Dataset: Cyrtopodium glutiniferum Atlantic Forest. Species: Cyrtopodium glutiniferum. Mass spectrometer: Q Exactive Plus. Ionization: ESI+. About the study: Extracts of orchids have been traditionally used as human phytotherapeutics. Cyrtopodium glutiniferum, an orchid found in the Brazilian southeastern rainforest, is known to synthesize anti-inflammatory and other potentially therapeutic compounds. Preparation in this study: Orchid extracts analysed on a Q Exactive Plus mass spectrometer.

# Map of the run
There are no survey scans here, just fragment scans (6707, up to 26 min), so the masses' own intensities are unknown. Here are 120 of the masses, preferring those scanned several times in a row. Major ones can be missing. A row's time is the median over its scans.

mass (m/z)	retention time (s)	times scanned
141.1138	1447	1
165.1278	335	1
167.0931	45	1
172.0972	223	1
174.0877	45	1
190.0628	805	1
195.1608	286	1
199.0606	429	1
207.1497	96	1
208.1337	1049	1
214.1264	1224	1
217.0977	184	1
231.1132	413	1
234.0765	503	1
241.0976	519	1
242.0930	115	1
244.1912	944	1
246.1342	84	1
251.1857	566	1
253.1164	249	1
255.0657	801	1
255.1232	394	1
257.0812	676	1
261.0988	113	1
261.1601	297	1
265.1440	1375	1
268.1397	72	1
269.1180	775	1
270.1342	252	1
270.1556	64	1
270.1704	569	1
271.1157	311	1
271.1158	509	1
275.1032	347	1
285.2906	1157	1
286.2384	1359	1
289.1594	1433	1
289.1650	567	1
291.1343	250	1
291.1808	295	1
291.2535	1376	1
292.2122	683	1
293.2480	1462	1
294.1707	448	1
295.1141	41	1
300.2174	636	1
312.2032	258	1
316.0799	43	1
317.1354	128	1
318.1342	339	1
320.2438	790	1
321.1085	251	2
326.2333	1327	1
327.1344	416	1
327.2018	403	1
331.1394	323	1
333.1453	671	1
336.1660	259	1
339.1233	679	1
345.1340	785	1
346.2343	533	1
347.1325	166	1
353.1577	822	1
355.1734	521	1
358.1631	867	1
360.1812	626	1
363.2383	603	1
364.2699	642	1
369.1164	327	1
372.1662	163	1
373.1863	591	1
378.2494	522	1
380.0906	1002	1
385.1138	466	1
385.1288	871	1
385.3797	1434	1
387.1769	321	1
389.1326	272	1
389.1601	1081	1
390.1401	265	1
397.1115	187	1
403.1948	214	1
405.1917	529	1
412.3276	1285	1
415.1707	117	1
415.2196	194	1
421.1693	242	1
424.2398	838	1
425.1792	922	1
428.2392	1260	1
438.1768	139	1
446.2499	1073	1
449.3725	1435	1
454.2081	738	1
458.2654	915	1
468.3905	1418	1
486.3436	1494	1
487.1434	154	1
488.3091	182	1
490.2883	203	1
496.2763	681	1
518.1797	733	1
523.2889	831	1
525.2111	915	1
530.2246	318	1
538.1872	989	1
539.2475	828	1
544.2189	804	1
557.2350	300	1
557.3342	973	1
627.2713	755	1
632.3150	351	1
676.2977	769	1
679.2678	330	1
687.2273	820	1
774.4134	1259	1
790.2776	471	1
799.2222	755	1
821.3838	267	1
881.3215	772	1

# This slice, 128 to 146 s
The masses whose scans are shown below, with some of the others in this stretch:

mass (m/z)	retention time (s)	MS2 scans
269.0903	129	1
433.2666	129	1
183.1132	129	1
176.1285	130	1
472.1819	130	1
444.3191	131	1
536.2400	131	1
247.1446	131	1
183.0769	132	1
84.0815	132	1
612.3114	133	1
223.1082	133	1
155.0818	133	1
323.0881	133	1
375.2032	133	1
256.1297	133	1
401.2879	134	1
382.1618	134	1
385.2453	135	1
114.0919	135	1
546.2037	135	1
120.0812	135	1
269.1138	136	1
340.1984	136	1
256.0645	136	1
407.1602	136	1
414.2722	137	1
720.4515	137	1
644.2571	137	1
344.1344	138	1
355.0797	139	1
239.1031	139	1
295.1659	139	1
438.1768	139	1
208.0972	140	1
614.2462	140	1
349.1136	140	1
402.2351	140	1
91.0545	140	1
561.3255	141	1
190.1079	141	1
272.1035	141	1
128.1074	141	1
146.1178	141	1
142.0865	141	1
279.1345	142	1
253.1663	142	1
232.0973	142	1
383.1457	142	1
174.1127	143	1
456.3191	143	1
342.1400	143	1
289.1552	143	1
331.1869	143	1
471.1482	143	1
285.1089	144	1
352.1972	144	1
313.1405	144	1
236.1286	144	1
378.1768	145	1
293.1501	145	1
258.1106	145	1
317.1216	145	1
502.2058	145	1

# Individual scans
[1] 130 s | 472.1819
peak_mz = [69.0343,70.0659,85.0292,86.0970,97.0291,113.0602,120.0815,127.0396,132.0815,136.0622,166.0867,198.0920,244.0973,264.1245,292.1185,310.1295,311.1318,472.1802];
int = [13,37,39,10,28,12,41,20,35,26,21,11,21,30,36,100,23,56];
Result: Precursor loses C6H10O5 to 310.1295, C6H12O6 to 292.1185. Small ions: 136.0622 C5H6N5+, 132.0815 C9H10N+, 127.0396 C6H7O3+, 120.0815 C8H10N+, 113.0602 C6H9O2+, 97.0291 C5H5O2+, 86.0970 C5H12N+, 85.0292 C4H5O2+, 70.0659 C4H8N+, 69.0343 C4H5O+.

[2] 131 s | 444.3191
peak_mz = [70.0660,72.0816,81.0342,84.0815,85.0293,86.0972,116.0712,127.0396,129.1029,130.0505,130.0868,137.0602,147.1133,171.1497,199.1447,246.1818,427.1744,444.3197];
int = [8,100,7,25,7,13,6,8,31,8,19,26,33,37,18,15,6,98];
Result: Ion C21H42N5O5+, likely [M+H]+ of C21H41N5O5; structure open.
Possible structures for C21H41N5O5 [M+H]+ (probability): CC(C)C(N)C(=O)NC(C(=O)NC(C(=O)NC(CCCCN)C(=O)O)C(C)C)C(C)C (in silico), p=0.10; not listed, p=0.90
Peaks: 70.0660 C4H8N+; 72.0816 C4H10N+; 81.0342 C5H5O+; 84.0815 C5H10N+; 85.0293 C4H5O2+; 86.0972 C5H12N+; 116.0712 C5H10NO2+; 127.0396 C6H7O3+; 129.1029 C6H13N2O+; 130.0505 C5H8NO3+; 130.0868 C6H12NO2+; 137.0602 C8H9O2+; 147.1133 C6H15N2O2+; 171.1497 C9H19N2O+; 199.1447 C10H19N2O2+; 246.1818 C11H24N3O3+; 444.3197 C21H42N5O5+ (precursor)

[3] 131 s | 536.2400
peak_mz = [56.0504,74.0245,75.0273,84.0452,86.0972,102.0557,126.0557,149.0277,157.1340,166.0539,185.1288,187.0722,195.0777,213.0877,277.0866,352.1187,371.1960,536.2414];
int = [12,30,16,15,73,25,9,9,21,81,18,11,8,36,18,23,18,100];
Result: Ion C21H38N5O9S+, likely [M+H]+ of C21H37N5O9S; structure open. Likely class: Polypeptides.
Peaks: 56.0504 C3H6N+; 74.0245 C2H4NO2+; 75.0273 C3H7S+; 84.0452 C4H6NO+; 86.0972 C5H12N+; 102.0557 C4H8NO2+; 126.0557 C6H8NO2+; 149.0277 C5H9O3S+; 157.1340 C8H17N2O+; 166.0539 C5H12NO3S+; 185.1288 C9H17N2O2+; 187.0722 C7H11N2O4+; 195.0777 C9H11N2O3+; 213.0877 C9H13N2O4+; 352.1187 C12H22N3O7S+; 371.1960 C18H29NO7+•; 536.2414 C21H38N5O9S+ (precursor)

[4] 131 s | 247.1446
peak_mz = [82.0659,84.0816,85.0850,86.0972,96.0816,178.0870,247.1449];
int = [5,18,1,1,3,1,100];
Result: Ion formula C14H19N2O2+; adduct and structure open.
Peaks: 82.0659 C5H8N+; 84.0816 C5H10N+; 86.0972 C5H12N+; 96.0816 C6H10N+; 178.0870 C10H12NO2+ loss of C4H7N; 247.1449 C14H19N2O2+ (precursor)

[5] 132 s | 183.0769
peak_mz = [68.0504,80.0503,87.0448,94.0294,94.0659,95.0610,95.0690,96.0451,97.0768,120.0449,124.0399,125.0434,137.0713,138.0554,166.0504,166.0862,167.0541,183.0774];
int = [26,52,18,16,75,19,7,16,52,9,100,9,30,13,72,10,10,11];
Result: Ion C8H11N2O3+, likely [M+H]+ of C8H10N2O3; structure open.
Peaks: 68.0504 C4H6N+; 80.0503 C5H6N+; 87.0448 C4H7O2+ loss of C4H4N2O; 94.0294 C5H4NO+ loss of C3H7NO2; 94.0659 C6H8N+ loss of C2H3NO3; 95.0610 C5H7N2+ loss of C3H4O3; 96.0451 C5H6NO+ loss of C3H5NO2; 97.0768 C5H9N2+ loss of C3H2O3; 120.0449 C7H6NO+ loss of CH5NO2; 124.0399 C6H6NO2+ loss of C2H5NO; 137.0713 C7H9N2O+ loss of CH2O2; 138.0554 C7H8NO2+ loss of CH3NO; 166.0504 C8H8NO3+ loss of NH3; 183.0774 C8H11N2O3+ (precursor)

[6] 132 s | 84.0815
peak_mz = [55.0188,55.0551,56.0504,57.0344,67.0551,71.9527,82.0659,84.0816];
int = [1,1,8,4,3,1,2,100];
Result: Ion formula C5H10N+; adduct and structure open.
Possible structures for C5H9N [M+H]+ (probability): Pentanenitrile, CCCCC#N, p=0.17; 2-methyl-3-methylideneazetidine, C=C1CNC1C, p=0.04; not listed, p=0.79
Peaks: 55.0551 C4H7+ loss of CH3N; 56.0504 C3H6N+ loss of C2H4; 67.0551 C5H7+ loss of NH3; 84.0816 C5H10N+ (precursor)

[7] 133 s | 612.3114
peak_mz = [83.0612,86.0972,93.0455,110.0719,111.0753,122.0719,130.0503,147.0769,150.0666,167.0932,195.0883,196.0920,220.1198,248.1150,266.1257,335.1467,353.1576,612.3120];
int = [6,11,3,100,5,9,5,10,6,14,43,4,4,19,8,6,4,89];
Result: Ion C25H42N9O9+, likely [M+H]+ of C25H41N9O9; structure open.
Peaks: 83.0612 C4H7N2+; 86.0972 C5H12N+; 110.0719 C5H8N3+; 122.0719 C6H8N3+; 130.0503 C5H8NO3+; 147.0769 C5H11N2O3+; 150.0666 C7H8N3O+; 335.1467 C13H23N2O8+; 353.1576 C13H25N2O9+; 612.3120 C25H42N9O9+ (precursor)

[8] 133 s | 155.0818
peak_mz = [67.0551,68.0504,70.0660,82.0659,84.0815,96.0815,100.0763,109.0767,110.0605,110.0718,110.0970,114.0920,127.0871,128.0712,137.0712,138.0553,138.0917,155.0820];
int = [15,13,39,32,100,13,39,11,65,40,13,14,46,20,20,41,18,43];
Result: Ion formula C7H11N2O2+; adduct and structure open.
Peaks: 67.0551 C5H7+ loss of C2H4N2O2; 68.0504 C4H6N+ loss of C3H5NO2; 70.0660 C4H8N+ loss of C3H3NO2; 82.0659 C5H8N+ loss of C2H3NO2; 84.0815 C5H10N+ loss of C2HNO2; 96.0815 C6H10N+ loss of CHNO2; 100.0763 C5H10NO+ loss of C2HNO; 109.0767 C6H9N2+ loss of CH2O2; 110.0605 C6H8NO+ loss of CH3NO; 127.0871 C6H11N2O+ loss of CO; 128.0712 C6H10NO2+ loss of HCN; 137.0712 C7H9N2O+ loss of H2O; 138.0553 C7H8NO2+ loss of NH3; 155.0820 C7H11N2O2+ (precursor)

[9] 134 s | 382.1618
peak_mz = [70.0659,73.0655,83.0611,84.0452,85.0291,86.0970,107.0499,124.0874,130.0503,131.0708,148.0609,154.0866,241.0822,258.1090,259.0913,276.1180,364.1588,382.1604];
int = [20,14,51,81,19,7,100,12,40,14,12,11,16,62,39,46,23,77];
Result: Small ions: 131.0708 C6H11O3+, 130.0503 C5H8NO3+, 124.0874 C6H10N3+, 107.0499 C7H7O+, 86.0970 C5H12N+, 85.0291 C4H5O2+, 84.0452 C4H6NO+, 83.0611 C4H7N2+, 73.0655 C4H9O+, 70.0659 C4H8N+.

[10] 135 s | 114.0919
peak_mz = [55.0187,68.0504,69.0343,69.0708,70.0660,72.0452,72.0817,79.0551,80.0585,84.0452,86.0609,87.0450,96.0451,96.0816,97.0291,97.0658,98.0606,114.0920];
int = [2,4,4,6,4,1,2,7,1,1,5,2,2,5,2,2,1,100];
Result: Ion formula C6H12NO+; adduct and structure open.
Peaks: 55.0187 C3H3O+ loss of C3H9N; 68.0504 C4H6N+ loss of C2H6O; 69.0343 C4H5O+ loss of C2H7N; 69.0708 C5H9+ loss of CH3NO; 70.0660 C4H8N+ loss of C2H4O; 72.0452 C3H6NO+ loss of C3H6; 72.0817 C4H10N+ loss of C2H2O; 79.0551 C6H7+ loss of H2O + NH3; 84.0452 C4H6NO+ loss of C2H6; 86.0609 C4H8NO+ loss of C2H4; 96.0816 C6H10N+ loss of H2O; 97.0658 C6H9O+ loss of NH3; 98.0606 C5H8NO+ loss of CH4; 114.0920 C6H12NO+ (precursor)

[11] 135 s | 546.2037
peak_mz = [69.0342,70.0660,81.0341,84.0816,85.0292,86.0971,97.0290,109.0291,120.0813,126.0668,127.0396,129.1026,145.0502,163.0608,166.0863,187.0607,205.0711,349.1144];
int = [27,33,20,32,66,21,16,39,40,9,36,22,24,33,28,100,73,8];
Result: Ion formula C20H36NO16+; adduct and structure open.
Peaks: 69.0342 C4H5O+; 81.0341 C5H5O+; 85.0292 C4H5O2+; 97.0290 C5H5O2+; 109.0291 C6H5O2+; 127.0396 C6H7O3+; 145.0502 C6H9O4+; 163.0608 C6H11O5+; 166.0863 C9H12NO2+; 187.0607 C8H11O5+; 205.0711 C8H13O6+; 349.1144 C14H21O10+

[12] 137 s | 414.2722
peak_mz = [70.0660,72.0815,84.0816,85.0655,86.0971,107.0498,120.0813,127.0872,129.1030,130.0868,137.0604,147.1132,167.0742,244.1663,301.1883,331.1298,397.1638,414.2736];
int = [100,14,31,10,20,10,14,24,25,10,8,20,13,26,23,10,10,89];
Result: Small ions: 147.1132 C6H15N2O2+, 137.0604 C8H9O2+, 130.0868 C6H12NO2+, 129.1030 C6H13N2O+, 127.0872 C6H11N2O+, 120.0813 C8H10N+, 107.0498 C7H7O+, 86.0971 C5H12N+, 85.0655 C5H9O+, 84.0816 C5H10N+, 72.0815 C4H10N+.

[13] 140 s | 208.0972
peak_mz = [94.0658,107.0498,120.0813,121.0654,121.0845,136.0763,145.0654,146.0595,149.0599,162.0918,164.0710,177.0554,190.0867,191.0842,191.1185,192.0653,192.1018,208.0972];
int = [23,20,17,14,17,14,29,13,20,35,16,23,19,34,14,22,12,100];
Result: Ion C11H14NO3+, likely [M+H]+ of C11H13NO3; structure open.
Peaks: 94.0658 C6H8N+; 107.0498 C7H7O+; 120.0813 C8H10N+ loss of C3H4O3; 121.0654 C8H9O+ loss of C3H5NO2; 136.0763 C8H10NO+ loss of C3H4O2; 145.0654 C10H9O+ loss of CH5NO2; 149.0599 C9H9O2+ loss of C2H5NO; 162.0918 C10H12NO+ loss of CH2O2; 164.0710 C9H10NO2+ loss of C2H4O; 177.0554 C10H9O3+ loss of CH5N; 190.0867 C11H12NO2+ loss of H2O; 208.0972 C11H14NO3+ (precursor)

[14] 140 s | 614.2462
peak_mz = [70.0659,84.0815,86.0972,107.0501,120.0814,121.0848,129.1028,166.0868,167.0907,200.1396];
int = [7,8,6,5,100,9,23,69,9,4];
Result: Small ions: 129.1028 C6H13N2O+, 120.0814 C8H10N+, 107.0501 C7H7O+, 86.0972 C5H12N+, 84.0815 C5H10N+, 70.0659 C4H8N+.

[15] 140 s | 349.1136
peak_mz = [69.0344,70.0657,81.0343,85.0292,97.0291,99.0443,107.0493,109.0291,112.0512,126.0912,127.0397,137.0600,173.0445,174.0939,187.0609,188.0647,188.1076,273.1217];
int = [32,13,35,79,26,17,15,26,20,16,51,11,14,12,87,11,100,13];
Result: Precursor loses C6H10O5 to 187.0609. Small ions: 127.0397 C6H7O3+, 112.0512 C4H6N3O+, 109.0291 C6H5O2+, 107.0493 C7H7O+, 99.0443 C5H7O2+, 97.0291 C5H5O2+, 85.0292 C4H5O2+, 81.0343 C5H5O+, 70.0657 C4H8N+.

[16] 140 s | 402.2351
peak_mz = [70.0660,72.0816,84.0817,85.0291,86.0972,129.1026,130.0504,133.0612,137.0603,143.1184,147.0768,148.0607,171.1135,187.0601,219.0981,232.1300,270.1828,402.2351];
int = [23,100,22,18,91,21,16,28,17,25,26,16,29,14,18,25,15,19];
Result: Ion C17H32N5O6+, likely [M+H]+ of C17H31N5O6; structure open.
Peaks: 70.0660 C4H8N+; 72.0816 C4H10N+; 84.0817 C5H10N+; 85.0291 C4H5O2+; 86.0972 C5H12N+; 129.1026 C6H13N2O+; 130.0504 C5H8NO3+; 133.0612 C4H9N2O3+; 137.0603 C8H9O2+; 143.1184 C7H15N2O+; 147.0768 C5H11N2O3+; 148.0607 C5H10NO4+; 171.1135 C8H15N2O2+; 187.0601 C6H9N3O4+•; 219.0981 C8H15N2O5+; 232.1300 C9H18N3O4+; 270.1828 C13H24N3O3+; 402.2351 C17H32N5O6+ (precursor)

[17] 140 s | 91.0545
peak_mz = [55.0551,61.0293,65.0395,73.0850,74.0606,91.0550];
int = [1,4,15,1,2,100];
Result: Ion formula C7H7+; adduct and structure open. May be an in-source fragment.
Peaks: 65.0395 C5H5+ loss of C2H2; 91.0550 C7H7+ (precursor)

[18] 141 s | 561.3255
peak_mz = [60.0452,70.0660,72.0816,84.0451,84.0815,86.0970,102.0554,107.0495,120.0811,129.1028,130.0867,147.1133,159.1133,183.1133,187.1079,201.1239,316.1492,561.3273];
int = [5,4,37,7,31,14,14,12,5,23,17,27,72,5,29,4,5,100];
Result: Ion C24H45N6O9+, likely [M+H]+ of C24H44N6O9; structure open.
Possible structures for C24H44N6O9 [M+H]+ (probability): CC(C)C(NC(=O)C(N)CO)C(=O)NC(CCC(=O)O)C(=O)NC(C(=O)NC(CCCCN)C(=O)O)C(C)C (in silico), p=0.11; not listed, p=0.89
Peaks: 60.0452 C2H6NO+; 70.0660 C4H8N+; 72.0816 C4H10N+; 84.0451 C4H6NO+; 84.0815 C5H10N+; 86.0970 C5H12N+; 102.0554 C4H8NO2+; 107.0495 C7H7O+; 120.0811 C8H10N+; 129.1028 C6H13N2O+; 130.0867 C6H12NO2+; 147.1133 C6H15N2O2+; 159.1133 C7H15N2O2+; 183.1133 C9H15N2O2+; 187.1079 C8H15N2O3+; 201.1239 C9H17N2O3+; 561.3273 C24H45N6O9+ (precursor)

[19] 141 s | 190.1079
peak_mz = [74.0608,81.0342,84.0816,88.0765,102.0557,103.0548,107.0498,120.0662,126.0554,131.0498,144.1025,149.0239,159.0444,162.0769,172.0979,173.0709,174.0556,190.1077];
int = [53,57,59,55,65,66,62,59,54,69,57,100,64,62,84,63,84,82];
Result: Tentative composition C8H16NO4+.
Peaks: 74.0608 C3H8NO+; 81.0342 C5H5O+; 84.0816 C5H10N+; 88.0765 C4H10NO+; 102.0557 C4H8NO2+ loss of C4H8O2; 107.0498 C7H7O+; 120.0662 C4H10NO3+ loss of C4H6O; 126.0554 C6H8NO2+; 144.1025 C7H14NO2+ loss of CH2O2; 162.0769 C6H12NO4+ loss of C2H4; 172.0979 C8H14NO3+ loss of H2O; 190.1077 C8H16NO4+ (precursor)

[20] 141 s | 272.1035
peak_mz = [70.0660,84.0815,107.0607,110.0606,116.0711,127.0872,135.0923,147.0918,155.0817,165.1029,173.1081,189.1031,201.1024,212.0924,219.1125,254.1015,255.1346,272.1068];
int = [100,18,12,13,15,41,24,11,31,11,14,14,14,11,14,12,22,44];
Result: Small ions: 173.1081 C11H13N2+, 135.0923 C8H11N2+, 116.0711 C5H10NO2+, 110.0606 C6H8NO+, 107.0607 C6H7N2+, 84.0815 C5H10N+, 70.0660 C4H8N+.

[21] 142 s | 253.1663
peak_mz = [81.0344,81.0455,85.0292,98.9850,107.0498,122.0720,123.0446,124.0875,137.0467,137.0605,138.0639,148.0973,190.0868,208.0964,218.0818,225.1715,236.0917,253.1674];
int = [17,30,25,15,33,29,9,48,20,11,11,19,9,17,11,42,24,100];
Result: Precursor loses CO to 225.1715. Small ions: 137.0467 C5H5N4O+, 124.0875 C6H10N3+, 122.0720 C6H8N3+, 81.0455 C4H5N2+.

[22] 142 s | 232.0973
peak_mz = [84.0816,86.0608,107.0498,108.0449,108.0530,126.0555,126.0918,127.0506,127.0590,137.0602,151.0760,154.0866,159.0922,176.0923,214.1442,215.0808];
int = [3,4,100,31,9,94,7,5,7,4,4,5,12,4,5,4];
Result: Ion C13H14NO3+, likely [M+H]+ of C13H13NO3; structure open.
Peaks: 86.0608 C4H8NO+; 107.0498 C7H7O+; 108.0449 C6H6NO+; 126.0555 C6H8NO2+; 151.0760 C9H11O2+ loss of C4H3NO

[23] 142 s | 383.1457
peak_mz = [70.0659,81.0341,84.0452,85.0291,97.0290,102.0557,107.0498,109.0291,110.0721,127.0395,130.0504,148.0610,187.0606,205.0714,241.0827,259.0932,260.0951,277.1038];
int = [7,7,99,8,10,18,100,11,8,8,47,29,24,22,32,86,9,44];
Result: Ion C17H23N2O8+, likely [M+H]+ of C17H22N2O8; structure open. Likely class: Carboxylic acids and derivatives.
Peaks: 70.0659 C4H8N+; 81.0341 C5H5O+; 84.0452 C4H6NO+; 85.0291 C4H5O2+; 97.0290 C5H5O2+; 102.0557 C4H8NO2+; 107.0498 C7H7O+; 109.0291 C6H5O2+; 127.0395 C6H7O3+; 130.0504 C5H8NO3+; 148.0610 C5H10NO4+; 187.0606 C8H11O5+; 205.0714 C8H13O6+; 241.0827 C10H13N2O5+; 259.0932 C10H15N2O6+; 277.1038 C10H17N2O7+

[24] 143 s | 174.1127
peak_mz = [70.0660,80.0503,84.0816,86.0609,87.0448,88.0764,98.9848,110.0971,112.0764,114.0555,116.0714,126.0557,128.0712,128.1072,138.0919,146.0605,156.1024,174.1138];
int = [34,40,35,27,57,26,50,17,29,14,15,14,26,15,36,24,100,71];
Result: Ion C8H16NO3+, likely [M+H]+ of C8H15NO3; structure open.
Peaks: 70.0660 C4H8N+; 80.0503 C5H6N+; 84.0816 C5H10N+ loss of C3H6O3; 86.0609 C4H8NO+ loss of C4H8O2; 87.0448 C4H7O2+ loss of C4H9NO; 88.0764 C4H10NO+ loss of C4H6O2; 110.0971 C7H12N+ loss of CH2O2 + H2O; 112.0764 C6H10NO+ loss of C2H6O2; 114.0555 C5H8NO2+ loss of C3H8O; 116.0714 C5H10NO2+ loss of C3H6O; 126.0557 C6H8NO2+; 128.0712 C6H10NO2+ loss of C2H6O; 128.1072 C7H14NO+ loss of CH2O2; 138.0919 C8H12NO+ loss of 2 H2O; 156.1024 C8H14NO2+ loss of H2O; 174.1138 C8H16NO3+ (precursor)

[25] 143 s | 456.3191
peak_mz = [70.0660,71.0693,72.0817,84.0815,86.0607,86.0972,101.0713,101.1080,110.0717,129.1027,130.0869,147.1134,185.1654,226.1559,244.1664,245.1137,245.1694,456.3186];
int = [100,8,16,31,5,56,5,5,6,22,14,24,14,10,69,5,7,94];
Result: Ion formula C22H42N5O5+; adduct and structure open.
Peaks: 70.0660 C4H8N+; 72.0817 C4H10N+; 84.0815 C5H10N+; 86.0607 C4H8NO+; 86.0972 C5H12N+; 101.0713 C4H9N2O+; 101.1080 C5H13N2+; 110.0717 C5H8N3+; 129.1027 C6H13N2O+; 130.0869 C6H12NO2+; 147.1134 C6H15N2O2+; 185.1654 C10H21N2O+; 226.1559 C11H20N3O2+; 244.1664 C11H22N3O3+; 245.1137 C10H17N2O5+; 456.3186 C22H42N5O5+ (precursor)

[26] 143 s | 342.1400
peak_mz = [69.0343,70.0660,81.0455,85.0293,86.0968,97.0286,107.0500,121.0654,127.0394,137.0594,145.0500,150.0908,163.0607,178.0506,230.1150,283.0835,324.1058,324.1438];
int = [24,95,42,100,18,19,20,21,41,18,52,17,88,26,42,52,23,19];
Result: Ion formula C12H24NO10+; adduct and structure open. This scan alone may not settle the call.
Peaks: 69.0343 C4H5O+; 85.0293 C4H5O2+; 97.0286 C5H5O2+; 107.0500 C7H7O+; 121.0654 C8H9O+; 127.0394 C6H7O3+; 145.0500 C6H9O4+; 163.0607 C6H11O5+; 178.0506 C9H8NO3+

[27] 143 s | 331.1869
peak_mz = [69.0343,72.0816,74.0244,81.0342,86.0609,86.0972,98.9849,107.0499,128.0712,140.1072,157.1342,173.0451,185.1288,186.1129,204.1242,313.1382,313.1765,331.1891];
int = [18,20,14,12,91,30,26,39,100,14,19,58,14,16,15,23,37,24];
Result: Tentative composition C15H27N2O6+.
Peaks: 69.0343 C4H5O+; 72.0816 C4H10N+; 74.0244 C2H4NO2+; 81.0342 C5H5O+; 86.0609 C4H8NO+; 86.0972 C5H12N+; 107.0499 C7H7O+; 128.0712 C6H10NO2+; 140.1072 C8H14NO+; 157.1342 C8H17N2O+; 173.0451 C7H9O5+; 185.1288 C9H17N2O2+; 186.1129 C9H16NO3+; 204.1242 C9H18NO4+; 331.1891 C15H27N2O6+ (precursor)

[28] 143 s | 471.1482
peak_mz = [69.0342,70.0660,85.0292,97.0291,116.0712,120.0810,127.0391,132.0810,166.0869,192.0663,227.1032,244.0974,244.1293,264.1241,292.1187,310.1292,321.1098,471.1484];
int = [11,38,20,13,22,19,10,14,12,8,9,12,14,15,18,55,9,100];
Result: Small ions: 120.0810 C8H10N+, 116.0712 C5H10NO2+, 97.0291 C5H5O2+, 85.0292 C4H5O2+, 69.0342 C4H5O+.

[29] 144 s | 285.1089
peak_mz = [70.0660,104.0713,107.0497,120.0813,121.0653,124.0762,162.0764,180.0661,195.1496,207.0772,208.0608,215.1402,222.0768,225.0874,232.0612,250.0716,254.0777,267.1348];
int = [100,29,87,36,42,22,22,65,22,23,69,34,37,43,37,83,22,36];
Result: Tentative composition C12H17N2O6+.
Peaks: 70.0660 C4H8N+; 104.0713 C4H10NO2+; 107.0497 C7H7O+; 120.0813 C8H10N+; 121.0653 C8H9O+; 124.0762 C7H10NO+; 162.0764 C6H12NO4+; 180.0661 C9H10NO3+; 207.0772 C10H11N2O3+ loss of C2H6O3; 208.0608 C10H10NO4+ loss of C2H7NO2; 222.0768 C11H12NO4+ loss of CH5NO2; 225.0874 C10H13N2O4+ loss of C2H4O2; 232.0612 C12H10NO4+ loss of 2 H2O + NH3; 250.0716 C12H12NO5+ loss of H2O + NH3

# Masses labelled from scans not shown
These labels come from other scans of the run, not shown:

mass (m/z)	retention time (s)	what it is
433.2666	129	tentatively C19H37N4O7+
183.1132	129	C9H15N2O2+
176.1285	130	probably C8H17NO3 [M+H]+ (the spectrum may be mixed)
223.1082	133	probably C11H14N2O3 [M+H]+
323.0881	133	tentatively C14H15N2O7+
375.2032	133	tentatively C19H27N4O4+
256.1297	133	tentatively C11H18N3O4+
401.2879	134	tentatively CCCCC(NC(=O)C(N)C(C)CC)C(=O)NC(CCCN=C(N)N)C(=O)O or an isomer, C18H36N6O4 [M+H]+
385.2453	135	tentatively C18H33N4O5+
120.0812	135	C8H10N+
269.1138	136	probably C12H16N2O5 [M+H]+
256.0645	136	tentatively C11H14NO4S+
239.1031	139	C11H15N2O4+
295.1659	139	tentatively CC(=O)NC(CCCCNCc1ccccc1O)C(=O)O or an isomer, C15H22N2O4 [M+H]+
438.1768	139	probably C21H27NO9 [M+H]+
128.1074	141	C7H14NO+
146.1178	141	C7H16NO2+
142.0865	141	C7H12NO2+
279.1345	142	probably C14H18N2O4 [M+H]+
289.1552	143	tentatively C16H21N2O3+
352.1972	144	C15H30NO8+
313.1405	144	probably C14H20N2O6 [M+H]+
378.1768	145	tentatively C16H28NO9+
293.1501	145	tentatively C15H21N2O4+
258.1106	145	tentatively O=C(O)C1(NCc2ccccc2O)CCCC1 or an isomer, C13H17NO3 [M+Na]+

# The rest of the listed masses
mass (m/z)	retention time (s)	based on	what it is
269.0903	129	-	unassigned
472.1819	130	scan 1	unassigned
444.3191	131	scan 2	probably C21H41N5O5 [M+H]+
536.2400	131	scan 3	probably C21H37N5O9S [M+H]+
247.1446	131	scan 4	C14H19N2O2+
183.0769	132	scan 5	probably C8H10N2O3 [M+H]+
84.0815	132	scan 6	C5H10N+
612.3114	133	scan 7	probably C25H41N9O9 [M+H]+
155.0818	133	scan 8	C7H11N2O2+
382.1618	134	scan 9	unassigned
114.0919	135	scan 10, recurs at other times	C6H12NO+ (perhaps background, or a peak's tail)
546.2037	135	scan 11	C20H36NO16+
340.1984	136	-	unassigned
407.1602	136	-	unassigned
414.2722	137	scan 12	unassigned
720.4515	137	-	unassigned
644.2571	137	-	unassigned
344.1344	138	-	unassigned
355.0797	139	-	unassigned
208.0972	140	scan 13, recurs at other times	probably C11H13NO3 [M+H]+ (perhaps background, or a peak's tail)
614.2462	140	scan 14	unassigned
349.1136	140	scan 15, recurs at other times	unassigned (perhaps background, or a peak's tail)
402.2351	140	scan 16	probably C17H31N5O6 [M+H]+
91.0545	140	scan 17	probably C7H7+
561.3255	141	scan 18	probably C24H44N6O9 [M+H]+
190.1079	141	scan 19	tentatively C8H16NO4+
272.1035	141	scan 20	unassigned
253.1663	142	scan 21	unassigned
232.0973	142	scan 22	probably C13H13NO3 [M+H]+
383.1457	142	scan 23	probably C17H22N2O8 [M+H]+
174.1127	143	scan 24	probably C8H15NO3 [M+H]+
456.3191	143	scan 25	C22H42N5O5+
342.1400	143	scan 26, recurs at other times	probably C12H24NO10+ (perhaps background, or a peak's tail)
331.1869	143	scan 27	tentatively C15H27N2O6+
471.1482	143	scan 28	unassigned
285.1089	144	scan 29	tentatively C12H17N2O6+
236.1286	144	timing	probably [M+H]+ of the molecule that gives 258.1106 (tentatively O=C(O)C1(NCc2ccccc2O)CCCC1 or an isomer)
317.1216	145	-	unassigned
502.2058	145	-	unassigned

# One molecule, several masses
- At 145 s, 2 masses probably come from one molecule, tentatively O=C(O)C1(NCc2ccccc2O)CCCC1 or an isomer (C13H17NO3): 258.1106 [M+Na]+ and 236.1286 [M+H]+.